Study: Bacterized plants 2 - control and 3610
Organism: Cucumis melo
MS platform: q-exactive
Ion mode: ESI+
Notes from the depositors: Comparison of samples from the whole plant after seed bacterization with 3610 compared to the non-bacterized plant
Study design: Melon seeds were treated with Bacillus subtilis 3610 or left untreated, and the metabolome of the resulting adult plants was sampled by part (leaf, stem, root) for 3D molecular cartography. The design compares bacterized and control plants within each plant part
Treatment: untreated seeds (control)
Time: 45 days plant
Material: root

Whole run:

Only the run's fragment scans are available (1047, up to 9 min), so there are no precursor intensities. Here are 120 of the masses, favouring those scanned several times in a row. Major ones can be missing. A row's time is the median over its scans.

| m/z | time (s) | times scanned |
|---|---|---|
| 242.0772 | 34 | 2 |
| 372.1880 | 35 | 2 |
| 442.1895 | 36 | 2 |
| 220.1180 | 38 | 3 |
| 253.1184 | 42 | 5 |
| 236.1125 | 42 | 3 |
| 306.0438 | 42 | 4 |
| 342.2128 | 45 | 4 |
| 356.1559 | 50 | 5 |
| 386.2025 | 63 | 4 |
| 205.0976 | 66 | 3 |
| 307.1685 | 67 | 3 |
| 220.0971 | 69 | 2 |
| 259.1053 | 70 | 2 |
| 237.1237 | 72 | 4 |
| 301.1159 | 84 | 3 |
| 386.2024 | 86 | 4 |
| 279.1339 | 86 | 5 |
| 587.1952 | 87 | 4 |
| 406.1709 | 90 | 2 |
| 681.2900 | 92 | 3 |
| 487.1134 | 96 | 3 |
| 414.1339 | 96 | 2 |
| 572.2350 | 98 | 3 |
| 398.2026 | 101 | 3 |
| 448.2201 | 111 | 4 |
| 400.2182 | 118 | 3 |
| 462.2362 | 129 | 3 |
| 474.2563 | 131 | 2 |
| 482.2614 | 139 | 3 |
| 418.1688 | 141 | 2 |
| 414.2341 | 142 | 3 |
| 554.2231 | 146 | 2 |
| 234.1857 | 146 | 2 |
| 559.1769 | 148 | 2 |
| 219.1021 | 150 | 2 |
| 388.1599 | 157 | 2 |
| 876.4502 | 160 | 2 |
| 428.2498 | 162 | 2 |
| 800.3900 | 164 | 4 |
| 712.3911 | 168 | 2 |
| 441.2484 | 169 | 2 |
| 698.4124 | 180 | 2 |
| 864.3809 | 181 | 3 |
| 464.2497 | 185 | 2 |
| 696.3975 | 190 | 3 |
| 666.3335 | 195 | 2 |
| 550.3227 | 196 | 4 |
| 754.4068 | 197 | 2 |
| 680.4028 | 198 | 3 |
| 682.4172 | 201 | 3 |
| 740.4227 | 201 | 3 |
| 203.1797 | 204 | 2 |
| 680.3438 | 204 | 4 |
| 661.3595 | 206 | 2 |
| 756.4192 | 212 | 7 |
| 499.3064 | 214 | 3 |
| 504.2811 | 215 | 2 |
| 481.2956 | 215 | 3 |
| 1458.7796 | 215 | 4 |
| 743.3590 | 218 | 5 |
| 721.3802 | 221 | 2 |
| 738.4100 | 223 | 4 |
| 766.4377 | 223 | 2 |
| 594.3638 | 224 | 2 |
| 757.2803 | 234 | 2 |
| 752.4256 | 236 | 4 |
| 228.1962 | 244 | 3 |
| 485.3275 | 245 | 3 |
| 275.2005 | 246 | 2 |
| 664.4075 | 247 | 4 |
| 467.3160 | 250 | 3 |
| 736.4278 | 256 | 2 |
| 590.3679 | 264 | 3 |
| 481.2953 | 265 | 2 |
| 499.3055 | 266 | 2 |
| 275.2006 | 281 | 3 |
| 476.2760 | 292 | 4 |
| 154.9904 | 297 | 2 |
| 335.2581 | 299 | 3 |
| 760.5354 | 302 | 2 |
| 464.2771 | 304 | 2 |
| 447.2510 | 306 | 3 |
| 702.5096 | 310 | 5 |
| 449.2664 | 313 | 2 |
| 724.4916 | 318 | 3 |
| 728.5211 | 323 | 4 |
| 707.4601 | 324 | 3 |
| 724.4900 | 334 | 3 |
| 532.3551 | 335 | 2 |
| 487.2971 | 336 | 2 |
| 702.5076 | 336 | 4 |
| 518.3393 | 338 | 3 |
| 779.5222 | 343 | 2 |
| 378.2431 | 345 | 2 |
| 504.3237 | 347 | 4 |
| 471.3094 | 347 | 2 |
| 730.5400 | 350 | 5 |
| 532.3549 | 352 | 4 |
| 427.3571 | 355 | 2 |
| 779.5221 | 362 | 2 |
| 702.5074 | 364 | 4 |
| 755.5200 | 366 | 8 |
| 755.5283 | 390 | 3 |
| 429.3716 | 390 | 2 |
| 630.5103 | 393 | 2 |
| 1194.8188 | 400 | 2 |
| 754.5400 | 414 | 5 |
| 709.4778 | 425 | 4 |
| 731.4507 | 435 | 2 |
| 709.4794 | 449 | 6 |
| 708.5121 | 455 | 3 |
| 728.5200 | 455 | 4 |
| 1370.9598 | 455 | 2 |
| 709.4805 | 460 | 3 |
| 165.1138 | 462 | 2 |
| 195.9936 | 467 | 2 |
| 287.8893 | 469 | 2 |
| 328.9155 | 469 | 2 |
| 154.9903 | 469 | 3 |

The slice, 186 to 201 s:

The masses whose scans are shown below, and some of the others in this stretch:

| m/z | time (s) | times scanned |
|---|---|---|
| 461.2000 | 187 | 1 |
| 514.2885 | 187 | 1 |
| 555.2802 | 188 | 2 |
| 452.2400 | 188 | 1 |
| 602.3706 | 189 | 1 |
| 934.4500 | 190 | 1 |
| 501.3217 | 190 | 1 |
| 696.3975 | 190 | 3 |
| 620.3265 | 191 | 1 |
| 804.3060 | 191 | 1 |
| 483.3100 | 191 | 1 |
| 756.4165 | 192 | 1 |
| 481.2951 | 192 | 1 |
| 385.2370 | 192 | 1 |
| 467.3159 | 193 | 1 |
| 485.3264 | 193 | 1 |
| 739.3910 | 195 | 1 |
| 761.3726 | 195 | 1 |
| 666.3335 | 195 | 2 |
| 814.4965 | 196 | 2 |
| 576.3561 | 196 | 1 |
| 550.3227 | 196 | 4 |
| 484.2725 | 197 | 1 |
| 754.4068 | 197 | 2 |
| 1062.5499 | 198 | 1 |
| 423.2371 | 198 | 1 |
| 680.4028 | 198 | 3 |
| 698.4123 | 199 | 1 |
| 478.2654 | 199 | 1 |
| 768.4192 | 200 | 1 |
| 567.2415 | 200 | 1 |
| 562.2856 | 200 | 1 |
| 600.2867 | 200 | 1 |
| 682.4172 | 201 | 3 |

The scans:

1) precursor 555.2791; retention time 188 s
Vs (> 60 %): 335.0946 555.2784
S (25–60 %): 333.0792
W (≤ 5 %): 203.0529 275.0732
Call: Ion C26H44NaO11+, likely [M+Na]+ of C26H44O11; structure open. (p = 0.87).
Peaks:
- 555.2784: precursor
- 335.0946: C11H20NaO10+
- 333.0792: C11H18NaO10+
- 275.0732: C9H16NaO8+

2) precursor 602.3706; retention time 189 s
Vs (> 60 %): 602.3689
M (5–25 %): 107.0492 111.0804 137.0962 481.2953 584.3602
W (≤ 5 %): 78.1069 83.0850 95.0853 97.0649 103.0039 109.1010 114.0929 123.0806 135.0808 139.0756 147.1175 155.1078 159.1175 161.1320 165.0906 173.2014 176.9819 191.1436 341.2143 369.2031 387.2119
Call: Ion formula probably C34H52NO8+. This scan alone may not settle the call. (p = 0.86).
Peaks:
- 602.3689: precursor
- 584.3602: C34H50NO7+
- 481.2953: C30H41O5+
- 191.1436: C13H19O+
- 165.0906: C10H13O2+
- 161.1320: C12H17+
- 159.1175: C12H15+
- 147.1175: C11H15+
- 139.0756: C8H11O2+
- 137.0962: C9H13O+
- 135.0808: C9H11O+
- 123.0806: C8H11O+
- 111.0804: C7H11O+
- 109.1010: C8H13+
- 107.0492: C7H7O+
- 97.0649: C6H9O+
- 95.0853: C7H11+
- 83.0850: C6H11+

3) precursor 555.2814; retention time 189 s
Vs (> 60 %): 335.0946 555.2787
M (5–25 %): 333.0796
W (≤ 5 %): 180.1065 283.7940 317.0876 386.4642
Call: Ion C26H44NaO11+, likely [M+Na]+ of C26H44O11; structure open. This scan alone may not settle the call. (p = 0.80).
Peaks:
- 555.2787: precursor
- 335.0946: C11H20NaO10+
- 333.0796: C11H18NaO10+
- 317.0876: C13H17O9+

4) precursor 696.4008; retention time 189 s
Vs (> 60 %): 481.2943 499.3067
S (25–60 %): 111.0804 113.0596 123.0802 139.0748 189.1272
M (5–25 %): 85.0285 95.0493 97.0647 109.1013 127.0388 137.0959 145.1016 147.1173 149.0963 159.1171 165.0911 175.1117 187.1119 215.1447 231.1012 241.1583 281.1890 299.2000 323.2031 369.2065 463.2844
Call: The ion is C36H58NO12+. (p = 1.00).
Peaks:
- 499.3067: C30H43O6+
- 369.2065: C23H29O4+
- 299.2000: C20H27O2+
- 281.1890: C20H25O+
- 241.1583: C17H21O+
- 231.1012: C14H15O3+
- 189.1272: C13H17O+
- 187.1119: C13H15O+
- 175.1117: C12H15O+
- 165.0911: C10H13O2+
- 159.1171: C12H15+
- 149.0963: C10H13O+
- 147.1173: C11H15+
- 145.1016: C11H13+
- 139.0748: C8H11O2+
- 137.0959: C9H13O+
- 127.0388: C6H7O3+
- 123.0802: C8H11O+
- 113.0596: C6H9O2+
- 111.0804: C7H11O+
- 109.1013: C8H13+
- 97.0647: C6H9O+
- 95.0493: C6H7O+
- 85.0285: C4H5O2+

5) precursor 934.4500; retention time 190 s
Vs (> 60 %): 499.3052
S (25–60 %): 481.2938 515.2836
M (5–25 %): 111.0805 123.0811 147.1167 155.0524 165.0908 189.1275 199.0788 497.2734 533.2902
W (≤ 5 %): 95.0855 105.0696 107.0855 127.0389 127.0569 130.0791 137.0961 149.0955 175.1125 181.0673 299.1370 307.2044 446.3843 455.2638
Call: Fragments with one fitting formula: 147.1167 C11H15+, 123.0811 C8H11O+, 111.0805 C7H11O+.

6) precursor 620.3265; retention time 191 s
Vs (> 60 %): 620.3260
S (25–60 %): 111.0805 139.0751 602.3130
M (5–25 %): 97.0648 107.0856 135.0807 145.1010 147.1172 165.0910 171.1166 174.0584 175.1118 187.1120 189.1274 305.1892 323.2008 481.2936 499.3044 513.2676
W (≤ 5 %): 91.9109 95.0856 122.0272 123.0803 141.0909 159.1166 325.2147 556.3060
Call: Precursor loses H2O to 602.3130. Fragments with one fitting formula: 171.1166 C13H15+, 159.1166 C12H15+, 147.1172 C11H15+, 145.1010 C11H13+, 135.0807 C9H11O+, 111.0805 C7H11O+, 107.0856 C8H11+, 97.0648 C6H9O+, 95.0856 C7H11+. Tentative formulas, best first: C33H50NO8S+ 0.09.

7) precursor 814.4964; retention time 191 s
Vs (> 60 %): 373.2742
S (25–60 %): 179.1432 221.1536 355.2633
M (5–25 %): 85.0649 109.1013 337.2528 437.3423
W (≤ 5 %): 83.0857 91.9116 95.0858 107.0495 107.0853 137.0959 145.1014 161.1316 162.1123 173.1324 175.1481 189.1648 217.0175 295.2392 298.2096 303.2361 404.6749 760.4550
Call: Ion C42H72NO14+, likely [M+NH4]+ of C42H68O14; structure open. This scan alone may not settle the call. (p = 0.79).
Peaks:
- 437.3423: C30H45O2+
- 373.2742: C24H37O3+
- 355.2633: C24H35O2+
- 337.2528: C24H33O+
- 221.1536: C14H21O2+
- 179.1432: C12H19O+
- 161.1316: C12H17+
- 137.0959: C9H13O+
- 109.1013: C8H13+
- 85.0649: C5H9O+

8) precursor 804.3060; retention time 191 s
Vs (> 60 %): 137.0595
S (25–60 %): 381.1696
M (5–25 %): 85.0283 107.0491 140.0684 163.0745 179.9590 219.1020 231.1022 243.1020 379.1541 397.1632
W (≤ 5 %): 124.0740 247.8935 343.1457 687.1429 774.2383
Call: Fragments with one fitting formula: 107.0491 C7H7O+, 85.0283 C4H5O2+.

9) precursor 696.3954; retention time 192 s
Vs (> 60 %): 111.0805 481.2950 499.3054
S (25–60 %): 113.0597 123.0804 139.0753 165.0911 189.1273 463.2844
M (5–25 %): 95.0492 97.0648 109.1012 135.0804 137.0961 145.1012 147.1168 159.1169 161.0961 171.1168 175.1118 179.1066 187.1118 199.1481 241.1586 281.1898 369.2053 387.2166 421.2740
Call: Level 3: C36H54O12 | [M+NH4]+ | arvenin III or isomer | CC(C)(O)C=CC(=O)C(C)(O)C1C(O)CC2(C)C3CC=C4C(CC(OC5OC(CO)C(O)C(O)C5O)C(=O)C4(C)C)C3(C)C(=O)CC12C.
Peaks:
- 499.3054: C30H43O6+
- 387.2166: C23H31O5+
- 369.2053: C23H29O4+
- 241.1586: C17H21O+
- 199.1481: C15H19+
- 189.1273: C13H17O+
- 187.1118: C13H15O+
- 175.1118: C12H15O+
- 171.1168: C13H15+
- 161.0961: C11H13O+
- 159.1169: C12H15+
- 147.1168: C11H15+
- 145.1012: C11H13+
- 139.0753: C8H11O2+
- 137.0961: C9H13O+
- 135.0804: C9H11O+
- 123.0804: C8H11O+
- 113.0597: C6H9O2+
- 111.0805: C7H11O+
- 109.1012: C8H13+
- 97.0648: C6H9O+
- 95.0492: C6H7O+

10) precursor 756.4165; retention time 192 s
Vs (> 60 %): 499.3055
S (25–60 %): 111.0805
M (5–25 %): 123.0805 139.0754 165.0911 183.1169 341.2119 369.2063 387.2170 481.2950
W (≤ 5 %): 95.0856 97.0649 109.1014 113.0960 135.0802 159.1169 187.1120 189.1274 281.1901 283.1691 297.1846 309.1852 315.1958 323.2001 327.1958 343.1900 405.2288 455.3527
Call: Ion C38H62NO14+, likely [M+NH4]+ of C38H58O14; structure open. (p = 0.72). Class: Steroids and steroid derivatives.
Possible structures for C38H58O14 [M+NH4]+ (probability):
- CC(=O)OC(C)(C)C=CC(=O)C(C)(O)C1C(O)CC2(C)C3C(O)C=C4C(CC(OC5OC(CO)C(O)C(O)C5O)C(O)C4(C)C)C3(C)C(=O)CC12C (in silico): 10%
- not listed: 90%
Peaks:
- 499.3055: C30H43O6+
- 387.2170: C23H31O5+
- 369.2063: C23H29O4+
- 341.2119: C22H29O3+
- 323.2001: C22H27O2+
- 283.1691: C19H23O2+
- 187.1120: C13H15O+
- 183.1169: C14H15+
- 165.0911: C10H13O2+
- 139.0754: C8H11O2+
- 123.0805: C8H11O+
- 111.0805: C7H11O+

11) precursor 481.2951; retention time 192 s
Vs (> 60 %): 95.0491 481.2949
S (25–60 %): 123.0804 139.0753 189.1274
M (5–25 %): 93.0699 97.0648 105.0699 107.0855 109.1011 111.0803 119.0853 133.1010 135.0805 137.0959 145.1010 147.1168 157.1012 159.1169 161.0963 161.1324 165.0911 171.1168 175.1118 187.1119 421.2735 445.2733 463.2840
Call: The ion is C30H41O5+. Possibly formed in the source. (p = 1.00).
Peaks:
- 481.2949: precursor
- 463.2840: C30H39O4+
- 445.2733: C30H37O3+
- 421.2735: C28H37O3+
- 189.1274: C13H17O+
- 187.1119: C13H15O+
- 175.1118: C12H15O+
- 171.1168: C13H15+
- 165.0911: C10H13O2+
- 161.1324: C12H17+
- 161.0963: C11H13O+
- 159.1169: C12H15+
- 157.1012: C12H13+
- 147.1168: C11H15+
- 145.1010: C11H13+
- 139.0753: C8H11O2+
- 137.0959: C9H13O+
- 135.0805: C9H11O+
- 133.1010: C10H13+
- 123.0804: C8H11O+
- 119.0853: C9H11+
- 111.0803: C7H11O+
- 109.1011: C8H13+
- 107.0855: C8H11+
- 105.0699: C8H9+
- 97.0648: C6H9O+
- 95.0491: C6H7O+
- 93.0699: C7H9+

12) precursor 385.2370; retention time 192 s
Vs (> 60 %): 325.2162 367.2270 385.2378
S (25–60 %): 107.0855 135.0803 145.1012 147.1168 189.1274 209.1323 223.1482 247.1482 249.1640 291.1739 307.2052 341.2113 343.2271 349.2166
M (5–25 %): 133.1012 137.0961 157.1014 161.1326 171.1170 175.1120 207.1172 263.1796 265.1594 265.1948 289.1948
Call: The ion is C24H33O4+. Possibly formed in the source. (p = 1.00).
Peaks:
- 385.2378: precursor
- 367.2270: C24H31O3+
- 349.2166: C24H29O2+
- 343.2271: C22H31O3+
- 341.2113: C22H29O3+
- 325.2162: C22H29O2+
- 307.2052: C22H27O+
- 291.1739: C21H23O+
- 289.1948: C22H25+
- 265.1948: C20H25+
- 265.1594: C19H21O+
- 263.1796: C20H23+
- 249.1640: C19H21+
- 223.1482: C17H19+
- 209.1323: C16H17+
- 207.1172: C16H15+
- 189.1274: C13H17O+
- 175.1120: C12H15O+
- 171.1170: C13H15+
- 161.1326: C12H17+
- 157.1014: C12H13+
- 147.1168: C11H15+
- 145.1012: C11H13+
- 137.0961: C9H13O+
- 135.0803: C9H11O+
- 133.1012: C10H13+
- 107.0855: C8H11+

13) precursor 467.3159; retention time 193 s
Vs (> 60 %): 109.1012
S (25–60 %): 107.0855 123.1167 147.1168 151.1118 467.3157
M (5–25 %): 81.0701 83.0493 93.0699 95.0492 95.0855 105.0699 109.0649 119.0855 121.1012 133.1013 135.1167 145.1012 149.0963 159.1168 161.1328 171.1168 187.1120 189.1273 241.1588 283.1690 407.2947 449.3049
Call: The ion is C30H43O4+. Possibly formed in the source. (p = 0.97).
Peaks:
- 467.3157: precursor
- 449.3049: C30H41O3+
- 407.2947: C28H39O2+
- 283.1690: C19H23O2+
- 241.1588: C17H21O+
- 189.1273: C13H17O+
- 187.1120: C13H15O+
- 171.1168: C13H15+
- 161.1328: C12H17+
- 159.1168: C12H15+
- 151.1118: C10H15O+
- 149.0963: C10H13O+
- 147.1168: C11H15+
- 145.1012: C11H13+
- 135.1167: C10H15+
- 133.1013: C10H13+
- 123.1167: C9H15+
- 121.1012: C9H13+
- 119.0855: C9H11+
- 109.1012: C8H13+
- 109.0649: C7H9O+
- 107.0855: C8H11+
- 105.0699: C8H9+
- 95.0855: C7H11+
- 95.0492: C6H7O+
- 93.0699: C7H9+
- 83.0493: C5H7O+
- 81.0701: C6H9+

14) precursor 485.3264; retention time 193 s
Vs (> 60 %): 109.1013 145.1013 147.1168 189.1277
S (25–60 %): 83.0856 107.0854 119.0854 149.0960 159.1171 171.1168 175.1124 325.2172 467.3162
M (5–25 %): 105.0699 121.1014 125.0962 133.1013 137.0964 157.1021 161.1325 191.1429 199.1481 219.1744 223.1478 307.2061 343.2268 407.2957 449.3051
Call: The ion is C30H45O5+. (p = 1.00).
Peaks:
- 467.3162: C30H43O4+
- 449.3051: C30H41O3+
- 407.2957: C28H39O2+
- 343.2268: C22H31O3+
- 325.2172: C22H29O2+
- 307.2061: C22H27O+
- 223.1478: C17H19+
- 219.1744: C15H23O+
- 199.1481: C15H19+
- 191.1429: C13H19O+
- 189.1277: C13H17O+
- 175.1124: C12H15O+
- 171.1168: C13H15+
- 161.1325: C12H17+
- 159.1171: C12H15+
- 157.1021: C12H13+
- 149.0960: C10H13O+
- 147.1168: C11H15+
- 145.1013: C11H13+
- 137.0964: C9H13O+
- 133.1013: C10H13+
- 125.0962: C8H13O+
- 121.1014: C9H13+
- 119.0854: C9H11+
- 109.1013: C8H13+
- 107.0854: C8H11+
- 105.0699: C8H9+
- 83.0856: C6H11+

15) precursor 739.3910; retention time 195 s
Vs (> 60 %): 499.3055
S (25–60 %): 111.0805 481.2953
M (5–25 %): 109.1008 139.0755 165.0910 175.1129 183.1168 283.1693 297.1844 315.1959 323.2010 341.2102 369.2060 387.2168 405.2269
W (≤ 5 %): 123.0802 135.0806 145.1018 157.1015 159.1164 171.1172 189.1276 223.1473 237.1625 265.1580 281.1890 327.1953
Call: Comes out with scan 10, and together they fit one molecule, C38H58O14, as [M+NH4]+ there and [M+H]+ here. That would make the ion C38H59O14+.
Possible structures for C38H58O14 [M+H]+ (probability):
- CC(=O)OC(C)(C)C=CC(=O)C(C)(O)C1C(O)CC2(C)C3C(O)C=C4C(CC(OC5OC(CO)C(O)C(O)C5O)C(O)C4(C)C)C3(C)C(=O)CC12C (in silico): 15%
- not listed: 85%
Peaks:
- 499.3055: C30H43O6+
- 481.2953: C30H41O5+
- 405.2269: C23H33O6+
- 387.2168: C23H31O5+
- 369.2060: C23H29O4+
- 341.2102: C22H29O3+
- 323.2010: C22H27O2+
- 315.1959: C20H27O3+
- 297.1844: C20H25O2+
- 283.1693: C19H23O2+
- 183.1168: C14H15+
- 165.0910: C10H13O2+
- 139.0755: C8H11O2+
- 111.0805: C7H11O+
- 109.1008: C8H13+

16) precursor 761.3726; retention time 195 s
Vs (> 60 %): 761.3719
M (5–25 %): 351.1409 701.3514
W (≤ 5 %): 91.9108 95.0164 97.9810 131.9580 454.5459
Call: Appears at about the same time as scan 10, and together they fit one molecule, C38H58O14, as [M+NH4]+ there and [M+Na]+ here. That would make the ion C38H58NaO14+.
Possible structures for C38H58O14 [M+Na]+ (probability):
- CC(=O)OC1CC2(C)C3CC=C4C(CC(OC5OC(CO)C(O)C(O)C5O)C(=O)C4(C)C)C3(C)C(=O)CC2(C)C1C(C)(O)C(=O)CC(O)C(C)(C)O (in silico): 4%
- CC(=O)OC(C)(CO)CCC(=O)C(C)(O)C1C(O)CC2(C)C3CC=C4C(CC(OC5OC(CO)C(O)C(O)C5O)C(=O)C4(C)C)C3(C)C(=O)CC12C (in silico): 4%
- CC(=O)OC(C)(C)C(O)CC(=O)C(C)(O)C1C(O)CC2(C)C3CC=C4C(CC(OC5OC(CO)C(O)C(O)C5O)C(=O)C4(C)C)C3(C)C(=O)CC12C (in silico): 3%
- not listed: 89%
Peaks:
- 761.3719: precursor
- 701.3514: C36H54NaO12+
- 351.1409: C16H24NaO7+

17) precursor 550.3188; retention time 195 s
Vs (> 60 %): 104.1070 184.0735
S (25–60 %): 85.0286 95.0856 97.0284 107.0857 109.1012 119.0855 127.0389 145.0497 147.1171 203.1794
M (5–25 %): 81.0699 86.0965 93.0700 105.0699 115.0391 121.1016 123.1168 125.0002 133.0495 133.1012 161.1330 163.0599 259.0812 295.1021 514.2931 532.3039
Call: Fragments with one fitting formula: 161.1330 C12H17+, 147.1171 C11H15+, 133.1012 C10H13+, 123.1168 C9H15+, 121.1016 C9H13+, 119.0855 C9H11+, 115.0391 C5H7O3+, 109.1012 C8H13+, 107.0857 C8H11+, 105.0699 C8H9+, 104.1070 C5H14NO+, 97.0284 C5H5O2+, 95.0856 C7H11+, 93.0700 C7H9+, 86.0965 C5H12N+, 85.0286 C4H5O2+, 81.0699 C6H9+. Commonly read as 104.1070 (choline), though other structures fit. Tentative formulas, best first: C33H44NO6+ 0.22.

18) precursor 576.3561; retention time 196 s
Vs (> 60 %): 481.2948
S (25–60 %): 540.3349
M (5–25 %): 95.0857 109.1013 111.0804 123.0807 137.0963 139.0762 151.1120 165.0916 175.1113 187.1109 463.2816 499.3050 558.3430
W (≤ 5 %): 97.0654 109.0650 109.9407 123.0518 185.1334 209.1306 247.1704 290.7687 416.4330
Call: Precursor loses H2O to 558.3430, 2 H2O to 540.3349. Tentative formulas, best first: C32H50NO8+ 0.72. Assuming C32H50NO8+: assigned ions: 558.3430 C32H48NO7+, 540.3349 C32H46NO6+, 499.3050 C30H43O6+, 481.2948 C30H41O5+, 247.1704 C16H23O2+, 187.1109 C13H15O+, 185.1334 C14H17+, 175.1113 C12H15O+, 165.0916 C10H13O2+, 151.1120 C10H15O+, 139.0762 C8H11O2+, 137.0963 C9H13O+, 123.0807 C8H11O+, 111.0804 C7H11O+, 109.1013 C8H13+, 109.0650 C7H9O+, 97.0654 C6H9O+, 95.0857 C7H11+.

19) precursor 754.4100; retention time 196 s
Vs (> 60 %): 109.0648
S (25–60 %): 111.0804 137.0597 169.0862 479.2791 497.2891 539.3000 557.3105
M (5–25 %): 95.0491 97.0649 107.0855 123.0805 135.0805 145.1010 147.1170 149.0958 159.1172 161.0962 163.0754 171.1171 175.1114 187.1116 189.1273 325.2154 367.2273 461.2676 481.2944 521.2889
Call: Fragments with one fitting formula: 171.1171 C13H15+, 159.1172 C12H15+, 147.1170 C11H15+, 145.1010 C11H13+, 135.0805 C9H11O+, 123.0805 C8H11O+, 111.0804 C7H11O+, 109.0648 C7H9O+, 107.0855 C8H11+, 97.0649 C6H9O+, 95.0491 C6H7O+. Tentative formulas, best first: C49H56NO6+ 0.16.

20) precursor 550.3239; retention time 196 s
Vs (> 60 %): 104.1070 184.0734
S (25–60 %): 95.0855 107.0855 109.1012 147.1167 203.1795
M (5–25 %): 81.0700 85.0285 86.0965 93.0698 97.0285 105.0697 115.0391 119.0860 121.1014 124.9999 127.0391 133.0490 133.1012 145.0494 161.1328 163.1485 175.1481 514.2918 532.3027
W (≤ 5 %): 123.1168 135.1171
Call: Fragments with one fitting formula: 163.1485 C12H19+, 161.1328 C12H17+, 147.1167 C11H15+, 133.1012 C10H13+, 127.0391 C6H7O3+, 121.1014 C9H13+, 119.0860 C9H11+, 115.0391 C5H7O3+, 109.1012 C8H13+, 107.0855 C8H11+, 105.0697 C8H9+, 104.1070 C5H14NO+, 97.0285 C5H5O2+, 95.0855 C7H11+, 93.0698 C7H9+, 86.0965 C5H12N+, 85.0285 C4H5O2+, 81.0700 C6H9+. Commonly read as 104.1070 (choline), though other structures fit.

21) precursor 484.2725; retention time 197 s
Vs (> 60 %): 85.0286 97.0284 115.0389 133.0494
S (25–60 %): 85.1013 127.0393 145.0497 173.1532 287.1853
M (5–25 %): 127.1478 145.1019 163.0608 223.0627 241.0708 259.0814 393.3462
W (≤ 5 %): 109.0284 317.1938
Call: Ion C21H42NO11+, likely [M+NH4]+ of C21H38O11; structure open. (p = 0.99). Class: Fatty Acyls.
Peaks:
- 287.1853: C15H27O5+
- 259.0814: C11H15O7+
- 241.0708: C11H13O6+
- 173.1532: C10H21O2+
- 163.0608: C6H11O5+
- 145.1019: C11H13+
- 145.0497: C6H9O4+
- 133.0494: C5H9O4+
- 127.1478: C9H19+
- 127.0393: C6H7O3+
- 115.0389: C5H7O3+
- 109.0284: C6H5O2+
- 97.0284: C5H5O2+
- 85.1013: C6H13+
- 85.0286: C4H5O2+

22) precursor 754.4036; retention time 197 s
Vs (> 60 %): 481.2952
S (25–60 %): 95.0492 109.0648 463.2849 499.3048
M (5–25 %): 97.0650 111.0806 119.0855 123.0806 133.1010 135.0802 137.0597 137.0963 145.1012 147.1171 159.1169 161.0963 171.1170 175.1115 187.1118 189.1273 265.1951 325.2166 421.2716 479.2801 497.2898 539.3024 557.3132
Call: Ion C38H60NO14+, likely [M+NH4]+ of C38H56O14; structure open. (p = 0.86).
Peaks:
- 499.3048: C30H43O6+
- 497.2898: C30H41O6+
- 481.2952: C30H41O5+
- 325.2166: C22H29O2+
- 265.1951: C20H25+
- 189.1273: C13H17O+
- 187.1118: C13H15O+
- 175.1115: C12H15O+
- 171.1170: C13H15+
- 161.0963: C11H13O+
- 159.1169: C12H15+
- 147.1171: C11H15+
- 145.1012: C11H13+
- 137.0963: C9H13O+
- 137.0597: C8H9O2+
- 135.0802: C9H11O+
- 133.1010: C10H13+
- 123.0806: C8H11O+
- 119.0855: C9H11+
- 111.0806: C7H11O+
- 109.0648: C7H9O+
- 97.0650: C6H9O+
- 95.0492: C6H7O+

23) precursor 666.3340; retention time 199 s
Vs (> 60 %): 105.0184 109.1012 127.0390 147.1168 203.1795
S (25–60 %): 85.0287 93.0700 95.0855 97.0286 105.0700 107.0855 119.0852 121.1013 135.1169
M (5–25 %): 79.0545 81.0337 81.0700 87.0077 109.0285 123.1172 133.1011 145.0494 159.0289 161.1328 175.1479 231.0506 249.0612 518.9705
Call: Ion C30H52NO15+, likely [M+NH4]+ of C30H48O15; structure open. (p = 0.99).
Peaks:
- 249.0612: C9H13O8+
- 231.0506: C9H11O7+
- 203.1795: C15H23+
- 175.1479: C13H19+
- 161.1328: C12H17+
- 159.0289: C6H7O5+
- 147.1168: C11H15+
- 145.0494: C6H9O4+
- 135.1169: C10H15+
- 133.1011: C10H13+
- 127.0390: C6H7O3+
- 123.1172: C9H15+
- 121.1013: C9H13+
- 119.0852: C9H11+
- 109.1012: C8H13+
- 109.0285: C6H5O2+
- 107.0855: C8H11+
- 105.0700: C8H9+
- 105.0184: C3H5O4+
- 97.0286: C5H5O2+
- 95.0855: C7H11+
- 93.0700: C7H9+
- 87.0077: C3H3O3+
- 85.0287: C4H5O2+
- 81.0700: C6H9+
- 81.0337: C5H5O+
- 79.0545: C6H7+

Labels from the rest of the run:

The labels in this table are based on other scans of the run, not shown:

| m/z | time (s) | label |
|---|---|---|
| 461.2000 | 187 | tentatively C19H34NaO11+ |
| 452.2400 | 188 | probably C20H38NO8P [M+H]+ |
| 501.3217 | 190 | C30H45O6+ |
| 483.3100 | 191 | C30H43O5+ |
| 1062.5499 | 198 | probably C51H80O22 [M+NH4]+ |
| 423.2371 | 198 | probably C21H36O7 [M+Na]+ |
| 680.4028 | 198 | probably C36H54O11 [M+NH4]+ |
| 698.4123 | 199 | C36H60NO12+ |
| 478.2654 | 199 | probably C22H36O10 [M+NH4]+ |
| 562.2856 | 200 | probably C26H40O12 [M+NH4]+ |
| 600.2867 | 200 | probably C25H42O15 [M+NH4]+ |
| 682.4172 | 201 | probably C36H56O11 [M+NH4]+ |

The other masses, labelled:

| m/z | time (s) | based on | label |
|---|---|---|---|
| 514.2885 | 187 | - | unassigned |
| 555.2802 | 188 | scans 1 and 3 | probably C26H44O11 [M+Na]+ |
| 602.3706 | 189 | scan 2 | tentatively C34H52NO8+ |
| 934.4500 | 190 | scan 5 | unassigned |
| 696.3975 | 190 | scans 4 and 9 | tentatively arvenin III or an isomer, C36H54O12 [M+NH4]+ |
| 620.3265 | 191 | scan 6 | unassigned |
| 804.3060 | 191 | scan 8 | unassigned |
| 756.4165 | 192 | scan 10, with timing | probably [M+NH4]+ of the molecule that gives 739.3910 (C38H58O14) |
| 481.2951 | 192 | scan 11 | C30H41O5+ |
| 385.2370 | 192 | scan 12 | C24H33O4+ |
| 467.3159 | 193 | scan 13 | C30H43O4+ |
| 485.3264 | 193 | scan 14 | C30H45O5+ |
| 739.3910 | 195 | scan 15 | probably C38H58O14 [M+H]+ |
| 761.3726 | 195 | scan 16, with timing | probably [M+Na]+ of the molecule that gives 739.3910 (C38H58O14) |
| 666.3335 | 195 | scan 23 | probably C30H48O15 [M+NH4]+ |
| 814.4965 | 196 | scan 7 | probably C42H68O14 [M+NH4]+ |
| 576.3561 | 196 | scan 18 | unassigned |
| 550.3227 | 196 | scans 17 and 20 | unassigned |
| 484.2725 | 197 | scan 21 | probably C21H38O11 [M+NH4]+ |
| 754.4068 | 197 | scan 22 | probably C38H56O14 [M+NH4]+ |
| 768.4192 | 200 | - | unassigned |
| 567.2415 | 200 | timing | probably [M+Na]+ of the molecule that gives 562.2856 (C26H40O12) |

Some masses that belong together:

- At 195 s, 3 masses probably come from one molecule, C38H58O14: 739.3910 [M+H]+, 761.3726 [M+Na]+ and 756.4165 [M+NH4]+.
- At 200 s, 2 masses probably come from one molecule, C26H40O12: 562.2856 [M+NH4]+ and 567.2415 [M+Na]+.